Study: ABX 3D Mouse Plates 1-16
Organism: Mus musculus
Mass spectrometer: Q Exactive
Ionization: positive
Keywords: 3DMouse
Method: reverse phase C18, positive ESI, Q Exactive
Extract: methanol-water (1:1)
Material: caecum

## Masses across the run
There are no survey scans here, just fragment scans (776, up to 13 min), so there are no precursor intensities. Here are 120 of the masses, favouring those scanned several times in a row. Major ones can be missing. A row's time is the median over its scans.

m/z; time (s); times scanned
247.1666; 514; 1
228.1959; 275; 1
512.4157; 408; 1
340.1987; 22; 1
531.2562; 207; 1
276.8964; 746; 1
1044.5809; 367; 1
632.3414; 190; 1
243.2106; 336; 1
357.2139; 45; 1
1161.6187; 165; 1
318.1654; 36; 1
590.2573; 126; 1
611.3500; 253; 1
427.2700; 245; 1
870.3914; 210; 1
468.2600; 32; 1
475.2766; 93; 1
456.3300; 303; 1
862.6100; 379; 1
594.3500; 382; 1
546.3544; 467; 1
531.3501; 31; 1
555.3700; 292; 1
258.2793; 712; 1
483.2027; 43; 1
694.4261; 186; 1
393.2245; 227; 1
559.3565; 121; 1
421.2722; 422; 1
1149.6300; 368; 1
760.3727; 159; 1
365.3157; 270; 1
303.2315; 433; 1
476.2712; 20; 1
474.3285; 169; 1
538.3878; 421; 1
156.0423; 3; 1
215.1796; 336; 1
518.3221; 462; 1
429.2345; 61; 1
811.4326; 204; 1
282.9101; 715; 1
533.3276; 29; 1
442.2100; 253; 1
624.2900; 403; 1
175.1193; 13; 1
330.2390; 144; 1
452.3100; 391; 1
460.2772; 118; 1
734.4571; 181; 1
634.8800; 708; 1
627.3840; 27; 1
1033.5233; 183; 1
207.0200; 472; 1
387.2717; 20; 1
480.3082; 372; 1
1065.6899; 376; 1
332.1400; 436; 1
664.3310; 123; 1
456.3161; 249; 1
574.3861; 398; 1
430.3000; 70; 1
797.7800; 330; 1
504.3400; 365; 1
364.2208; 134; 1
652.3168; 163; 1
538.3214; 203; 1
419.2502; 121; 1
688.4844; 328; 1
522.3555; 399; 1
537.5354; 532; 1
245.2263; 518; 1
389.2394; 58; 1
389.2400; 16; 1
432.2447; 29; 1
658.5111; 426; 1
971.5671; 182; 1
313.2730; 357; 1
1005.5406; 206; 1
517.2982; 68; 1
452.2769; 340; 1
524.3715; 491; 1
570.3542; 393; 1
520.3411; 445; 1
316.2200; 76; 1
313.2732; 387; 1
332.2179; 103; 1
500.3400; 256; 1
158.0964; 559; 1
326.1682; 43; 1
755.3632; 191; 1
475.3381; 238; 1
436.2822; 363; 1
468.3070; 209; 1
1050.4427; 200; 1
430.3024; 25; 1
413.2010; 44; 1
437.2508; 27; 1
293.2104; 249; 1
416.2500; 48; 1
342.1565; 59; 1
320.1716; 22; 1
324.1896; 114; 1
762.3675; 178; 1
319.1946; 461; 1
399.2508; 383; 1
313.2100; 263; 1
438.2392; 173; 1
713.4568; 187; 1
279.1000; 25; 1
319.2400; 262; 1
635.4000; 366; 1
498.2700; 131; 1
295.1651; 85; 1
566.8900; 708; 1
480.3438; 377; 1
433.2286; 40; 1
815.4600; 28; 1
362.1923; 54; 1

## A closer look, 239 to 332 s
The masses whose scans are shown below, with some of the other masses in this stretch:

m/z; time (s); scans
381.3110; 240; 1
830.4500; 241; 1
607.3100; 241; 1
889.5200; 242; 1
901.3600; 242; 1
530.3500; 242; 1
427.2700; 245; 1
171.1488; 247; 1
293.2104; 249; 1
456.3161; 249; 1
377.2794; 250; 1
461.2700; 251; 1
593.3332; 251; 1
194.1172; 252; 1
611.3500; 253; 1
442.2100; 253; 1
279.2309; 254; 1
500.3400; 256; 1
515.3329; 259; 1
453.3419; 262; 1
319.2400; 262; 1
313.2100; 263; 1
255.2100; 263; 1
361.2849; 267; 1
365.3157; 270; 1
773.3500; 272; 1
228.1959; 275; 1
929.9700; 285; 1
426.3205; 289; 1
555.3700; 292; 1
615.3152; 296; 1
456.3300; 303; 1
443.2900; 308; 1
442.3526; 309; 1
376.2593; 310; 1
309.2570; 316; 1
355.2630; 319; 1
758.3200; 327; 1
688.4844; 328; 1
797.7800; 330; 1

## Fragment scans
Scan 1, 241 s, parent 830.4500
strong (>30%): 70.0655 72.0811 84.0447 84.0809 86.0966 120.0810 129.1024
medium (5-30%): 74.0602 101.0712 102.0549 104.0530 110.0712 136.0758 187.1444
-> Low-mass fragments fit 136.0758 C8H10NO+, 129.1024 C6H13N2O+, 120.0810 C8H10N+, 110.0712 C5H8N3+, 102.0549 C4H8NO2+, 101.0712 C4H9N2O+, 86.0966 C5H12N+, 84.0809 C5H10N+, 84.0447 C4H6NO+, 74.0602 C3H8NO+, 72.0811 C4H10N+, 70.0655 C4H8N+. Often a marker: 120.0810 (phenylalanine immonium), 110.0712 (histidine immonium), 86.0966 (leucine or isoleucine immonium); isomers are possible. No confident formula. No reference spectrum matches.

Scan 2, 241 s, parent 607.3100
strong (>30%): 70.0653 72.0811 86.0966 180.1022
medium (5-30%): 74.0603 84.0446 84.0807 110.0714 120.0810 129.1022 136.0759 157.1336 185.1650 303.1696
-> Tentative composition C33H43N4O7+. A better scan would help confirm this.
Assigned peaks:
  70.0653: C4H8N+
  72.0811: C4H10N+
  74.0603: C3H8NO+
  84.0446: C4H6NO+
  84.0807: C5H10N+
  86.0966: C5H12N+
  110.0714: C5H8N3+
  120.0810: C8H10N+
  129.1022: C6H13N2O+
  136.0759: C8H10NO+
  157.1336: C8H17N2O+
  180.1022: C10H14NO2+
  185.1650: C10H21N2O+
  303.1696: C17H23N2O3+

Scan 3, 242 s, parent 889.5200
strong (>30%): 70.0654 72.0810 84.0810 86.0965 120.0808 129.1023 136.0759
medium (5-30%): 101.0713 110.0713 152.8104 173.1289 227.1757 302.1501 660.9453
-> [M+H]+ of C47H68N8O9; a weak lead is CC(C)CC(N)C(=O)NC(CC(C)C)C(=O)NC(C(=O)NC(C(=O)NC(Cc1ccc(O)cc1)C(=O)N1CCCC1C(=O)NC(Cc1c[nH]c2ccccc12)C(=O)O)C(C)C)C(C)C or something close to it. A better scan would help confirm this.
Assigned peaks:
  70.0654: C4H8N+
  72.0810: C4H10N+
  84.0810: C5H10N+
  86.0965: C5H12N+
  101.0713: C4H9N2O+
  110.0713: C5H8N3+
  120.0808: C8H10N+
  129.1023: C6H13N2O+
  136.0759: C8H10NO+
  173.1289: C8H17N2O2+
  227.1757: C12H23N2O2+
  302.1501: C16H20N3O3+

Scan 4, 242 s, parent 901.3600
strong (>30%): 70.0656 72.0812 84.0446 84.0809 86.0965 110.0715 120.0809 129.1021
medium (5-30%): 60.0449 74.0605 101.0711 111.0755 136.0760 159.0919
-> Low-mass fragments fit 159.0919 C10H11N2+, 136.0760 C8H10NO+, 120.0809 C8H10N+, 101.0711 C4H9N2O+, 86.0965 C5H12N+, 84.0809 C5H10N+, 84.0446 C4H6NO+, 74.0605 C3H8NO+, 72.0812 C4H10N+, 70.0656 C4H8N+, 60.0449 C2H6NO+. Often a marker: 136.0760 (tyrosine immonium), 120.0809 (phenylalanine immonium), 86.0965 (leucine or isoleucine immonium); isomers are possible. No confident formula. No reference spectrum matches.

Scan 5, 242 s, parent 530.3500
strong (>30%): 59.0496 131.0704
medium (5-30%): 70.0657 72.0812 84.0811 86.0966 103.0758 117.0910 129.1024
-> Low-mass fragments fit 131.0704 C6H11O3+, 129.1024 C6H13N2O+, 117.0910 C6H13O2+, 103.0758 C5H11O2+, 86.0966 C5H12N+, 84.0811 C5H10N+, 72.0812 C4H10N+, 70.0657 C4H8N+, 59.0496 C3H7O+. Often a marker: 86.0966 (leucine or isoleucine immonium); isomers are possible. Candidate ion formulas, none certain: C31H48NO6+ 0.13. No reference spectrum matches.

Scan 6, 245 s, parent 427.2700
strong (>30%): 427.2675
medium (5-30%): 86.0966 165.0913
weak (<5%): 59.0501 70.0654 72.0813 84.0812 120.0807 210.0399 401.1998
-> Low-mass fragments fit 120.0807 C8H10N+, 86.0966 C5H12N+, 84.0812 C5H10N+, 72.0813 C4H10N+, 70.0654 C4H8N+. Often a marker: 86.0966 (leucine or isoleucine immonium), 84.0812 (lysine or pipecolate immonium); isomers are possible. Candidate ion formulas, none certain: C24H35N4O3+ 0.32. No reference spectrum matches.

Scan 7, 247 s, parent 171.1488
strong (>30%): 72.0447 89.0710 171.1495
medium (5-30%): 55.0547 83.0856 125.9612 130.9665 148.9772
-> Tentatively 3-Cyclohexyl-1,1-dimethylurea, CN(C)C(=O)NC1CCCCC1 (C9H18N2O, [M+H]+).
Assigned peaks:
  55.0547: C4H7+
  72.0447: C3H6NO+ (loss of C6H13N)
  83.0856: C6H11+ (loss of C3H8N2O)
  89.0710: C3H9N2O+ (loss of C6H10)
  171.1495: C9H19N2O+ precursor
Structure candidates for C9H18N2O [M+H]+, most likely first:
  3-Cyclohexyl-1,1-dimethylurea, CN(C)C(=O)NC1CCCCC1 57%
  none of these 43%

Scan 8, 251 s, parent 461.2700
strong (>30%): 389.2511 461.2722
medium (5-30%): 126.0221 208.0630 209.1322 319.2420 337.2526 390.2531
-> Tentative composition C21H42NaO9+. A better scan would help confirm this.
Assigned peaks:
  209.1322: C16H17+
  389.2511: C18H38NaO7+ (loss of C3H4O2)
  461.2722: C21H42NaO9+ precursor
Structure candidates for C21H42O9 [M+Na]+, most likely first:
  CCCCCCOCCOCCOCCOCCOCCOCCOCCC(=O)O 21%
  CC(O)COC(C)COC(C)COC(C)COC(C)COC(C)COCCC(=O)O 9%
  none of these 70%

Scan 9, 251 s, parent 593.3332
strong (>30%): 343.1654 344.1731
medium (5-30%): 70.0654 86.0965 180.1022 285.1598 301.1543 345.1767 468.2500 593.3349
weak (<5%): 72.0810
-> C33H45N4O6+; most likely C33H44N4O6 as [M+H]+. No structure assigned. Likely class: Tetrapyrroles and derivatives.
Assigned peaks:
  70.0654: C4H8N+
  72.0810: C4H10N+
  86.0965: C5H12N+
  180.1022: C10H14NO2+
  285.1598: C17H21N2O2+
  301.1543: C17H21N2O3+
  343.1654: C19H23N2O4+
  344.1731: C19H24N2O4+•
  468.2500: C26H34N3O5+
  593.3349: C33H45N4O6+ precursor
Structure candidates for C33H44N4O6 [M+H]+, most likely first:
  CCC1=C(C)C(Cc2[nH]c(C=C3N=C(CC4NC(=O)C(C)C4CC)C(C)=C3CCC(=O)O)c(CCC(=O)O)c2C)NC1=O (in silico) 16%
  none of these 84%

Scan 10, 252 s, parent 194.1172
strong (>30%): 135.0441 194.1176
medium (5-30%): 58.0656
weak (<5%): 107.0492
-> Tentatively (4-carboxyphenyl)methyl-trimethylazanium, C[N+](C)(C)Cc1ccc(C(=O)O)cc1 (C11H16NO2, [M]+).
Assigned peaks:
  58.0656: C3H8N+
  107.0492: C7H7O+ (loss of C4H9NO)
  135.0441: C8H7O2+ (loss of C3H9N)
  194.1176: C11H16NO2+ precursor
Structure candidates for C11H16NO2 [M]+, most likely first:
  (4-carboxyphenyl)methyl-trimethylazanium, C[N+](C)(C)Cc1ccc(C(=O)O)cc1 58%
  (3-carboxyphenyl)methyl-trimethylazanium, C[N+](C)(C)Cc1cccc(C(=O)O)c1 6%
  none of these 36%

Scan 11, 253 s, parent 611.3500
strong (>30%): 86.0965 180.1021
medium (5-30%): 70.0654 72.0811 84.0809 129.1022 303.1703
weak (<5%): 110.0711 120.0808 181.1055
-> Low-mass fragments fit 129.1022 C6H13N2O+, 86.0965 C5H12N+, 84.0809 C5H10N+, 72.0811 C4H10N+, 70.0654 C4H8N+. Often a marker: 86.0965 (leucine or isoleucine immonium), 70.0654 (proline immonium); isomers are possible. No confident formula. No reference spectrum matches.

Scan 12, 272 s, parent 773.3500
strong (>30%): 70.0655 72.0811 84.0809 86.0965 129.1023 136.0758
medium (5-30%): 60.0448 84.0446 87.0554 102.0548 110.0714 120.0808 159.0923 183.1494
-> Low-mass fragments fit 159.0923 C10H11N2+, 136.0758 C8H10NO+, 129.1023 C6H13N2O+, 120.0808 C8H10N+, 110.0714 C5H8N3+, 102.0548 C4H8NO2+, 87.0554 C3H7N2O+, 86.0965 C5H12N+, 84.0809 C5H10N+, 84.0446 C4H6NO+, 72.0811 C4H10N+, 70.0655 C4H8N+, 60.0448 C2H6NO+. Often a marker: 136.0758 (tyrosine immonium), 120.0808 (phenylalanine immonium), 110.0714 (histidine immonium); isomers are possible. No confident formula. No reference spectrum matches.

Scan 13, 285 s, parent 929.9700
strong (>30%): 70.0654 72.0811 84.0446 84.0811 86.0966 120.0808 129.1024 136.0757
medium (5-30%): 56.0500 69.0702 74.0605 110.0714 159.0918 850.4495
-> Low-mass fragments fit 159.0918 C10H11N2+, 136.0757 C8H10NO+, 129.1024 C6H13N2O+, 120.0808 C8H10N+, 110.0714 C5H8N3+, 86.0966 C5H12N+, 84.0811 C5H10N+, 84.0446 C4H6NO+, 74.0605 C3H8NO+, 72.0811 C4H10N+, 70.0654 C4H8N+, 69.0702 C5H9+, 56.0500 C3H6N+. Often a marker: 136.0757 (tyrosine immonium), 120.0808 (phenylalanine immonium), 110.0714 (histidine immonium); isomers are possible. No confident formula. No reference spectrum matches.

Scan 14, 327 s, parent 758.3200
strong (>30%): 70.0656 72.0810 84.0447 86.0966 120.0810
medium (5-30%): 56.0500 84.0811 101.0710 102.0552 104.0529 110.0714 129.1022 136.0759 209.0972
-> Low-mass fragments fit 136.0759 C8H10NO+, 129.1022 C6H13N2O+, 120.0810 C8H10N+, 110.0714 C5H8N3+, 102.0552 C4H8NO2+, 101.0710 C4H9N2O+, 86.0966 C5H12N+, 84.0811 C5H10N+, 84.0447 C4H6NO+, 72.0810 C4H10N+, 70.0656 C4H8N+, 56.0500 C3H6N+. Often a marker: 136.0759 (tyrosine immonium), 120.0810 (phenylalanine immonium), 110.0714 (histidine immonium); isomers are possible. No confident formula. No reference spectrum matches.

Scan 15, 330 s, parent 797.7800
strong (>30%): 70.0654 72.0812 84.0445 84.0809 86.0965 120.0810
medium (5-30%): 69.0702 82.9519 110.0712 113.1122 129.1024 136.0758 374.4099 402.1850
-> Tentative composition C48H101N4O4+. Another ion of the same compound would help confirm this.
Assigned peaks:
  69.0702: C5H9+
  70.0654: C4H8N+
  72.0812: C4H10N+
  84.0445: C4H6NO+
  84.0809: C5H10N+
  86.0965: C5H12N+
  110.0712: C5H8N3+
  120.0810: C8H10N+
  129.1024: C6H13N2O+
  136.0758: C8H10NO+

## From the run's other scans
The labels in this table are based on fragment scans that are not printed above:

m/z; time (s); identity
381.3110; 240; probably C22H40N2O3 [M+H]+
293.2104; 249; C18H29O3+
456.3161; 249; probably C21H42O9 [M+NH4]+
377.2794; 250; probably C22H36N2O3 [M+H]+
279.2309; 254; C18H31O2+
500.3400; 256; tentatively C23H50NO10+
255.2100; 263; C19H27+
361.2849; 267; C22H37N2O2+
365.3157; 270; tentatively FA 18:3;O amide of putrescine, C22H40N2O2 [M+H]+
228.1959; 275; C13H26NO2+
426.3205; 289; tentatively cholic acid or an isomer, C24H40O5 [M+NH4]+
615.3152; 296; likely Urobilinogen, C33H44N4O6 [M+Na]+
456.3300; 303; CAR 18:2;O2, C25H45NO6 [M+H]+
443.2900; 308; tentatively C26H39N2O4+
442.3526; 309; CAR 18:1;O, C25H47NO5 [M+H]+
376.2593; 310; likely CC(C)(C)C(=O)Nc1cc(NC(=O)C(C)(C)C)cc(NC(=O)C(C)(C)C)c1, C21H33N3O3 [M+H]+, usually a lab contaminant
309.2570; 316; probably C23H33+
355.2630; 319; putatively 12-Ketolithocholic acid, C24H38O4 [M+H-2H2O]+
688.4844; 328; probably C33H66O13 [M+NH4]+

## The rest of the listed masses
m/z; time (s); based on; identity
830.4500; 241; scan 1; unknown
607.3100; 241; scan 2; tentatively C33H43N4O7+
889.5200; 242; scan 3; tentatively CC(C)CC(N)C(=O)NC(CC(C)C)C(=O)NC(C(=O)NC(C(=O)NC(Cc1ccc(O)cc1)C(=O)N1CCCC1C(=O)NC(Cc1c[nH]c2ccccc12)C(=O)O)C(C)C)C(C)C or an isomer, C47H68N8O9 [M+H]+
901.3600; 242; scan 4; unknown
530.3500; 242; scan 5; unknown
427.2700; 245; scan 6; unknown
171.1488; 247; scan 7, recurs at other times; tentatively 3-Cyclohexyl-1,1-dimethylurea, C9H18N2O [M+H]+ (perhaps background, or a peak's tail)
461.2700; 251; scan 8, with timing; probably [M+Na]+ of the molecule that gives 456.3161 (C21H42O9)
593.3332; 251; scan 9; probably C33H44N4O6 [M+H]+
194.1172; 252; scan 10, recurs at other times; tentatively (4-carboxyphenyl)methyl-trimethylazanium, C11H16NO2 [M]+, usually a lab contaminant (perhaps background, or a peak's tail)
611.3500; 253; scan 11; unknown
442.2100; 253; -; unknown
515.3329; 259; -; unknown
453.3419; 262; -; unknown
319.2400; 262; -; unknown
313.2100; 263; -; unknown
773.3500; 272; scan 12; unknown
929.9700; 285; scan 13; unknown
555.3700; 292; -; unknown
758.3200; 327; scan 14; unknown
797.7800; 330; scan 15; tentatively C48H101N4O4+

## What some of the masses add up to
- At 249 s, 2 masses probably come from one molecule, C21H42O9: 456.3161 [M+NH4]+ and 461.2700 [M+Na]+.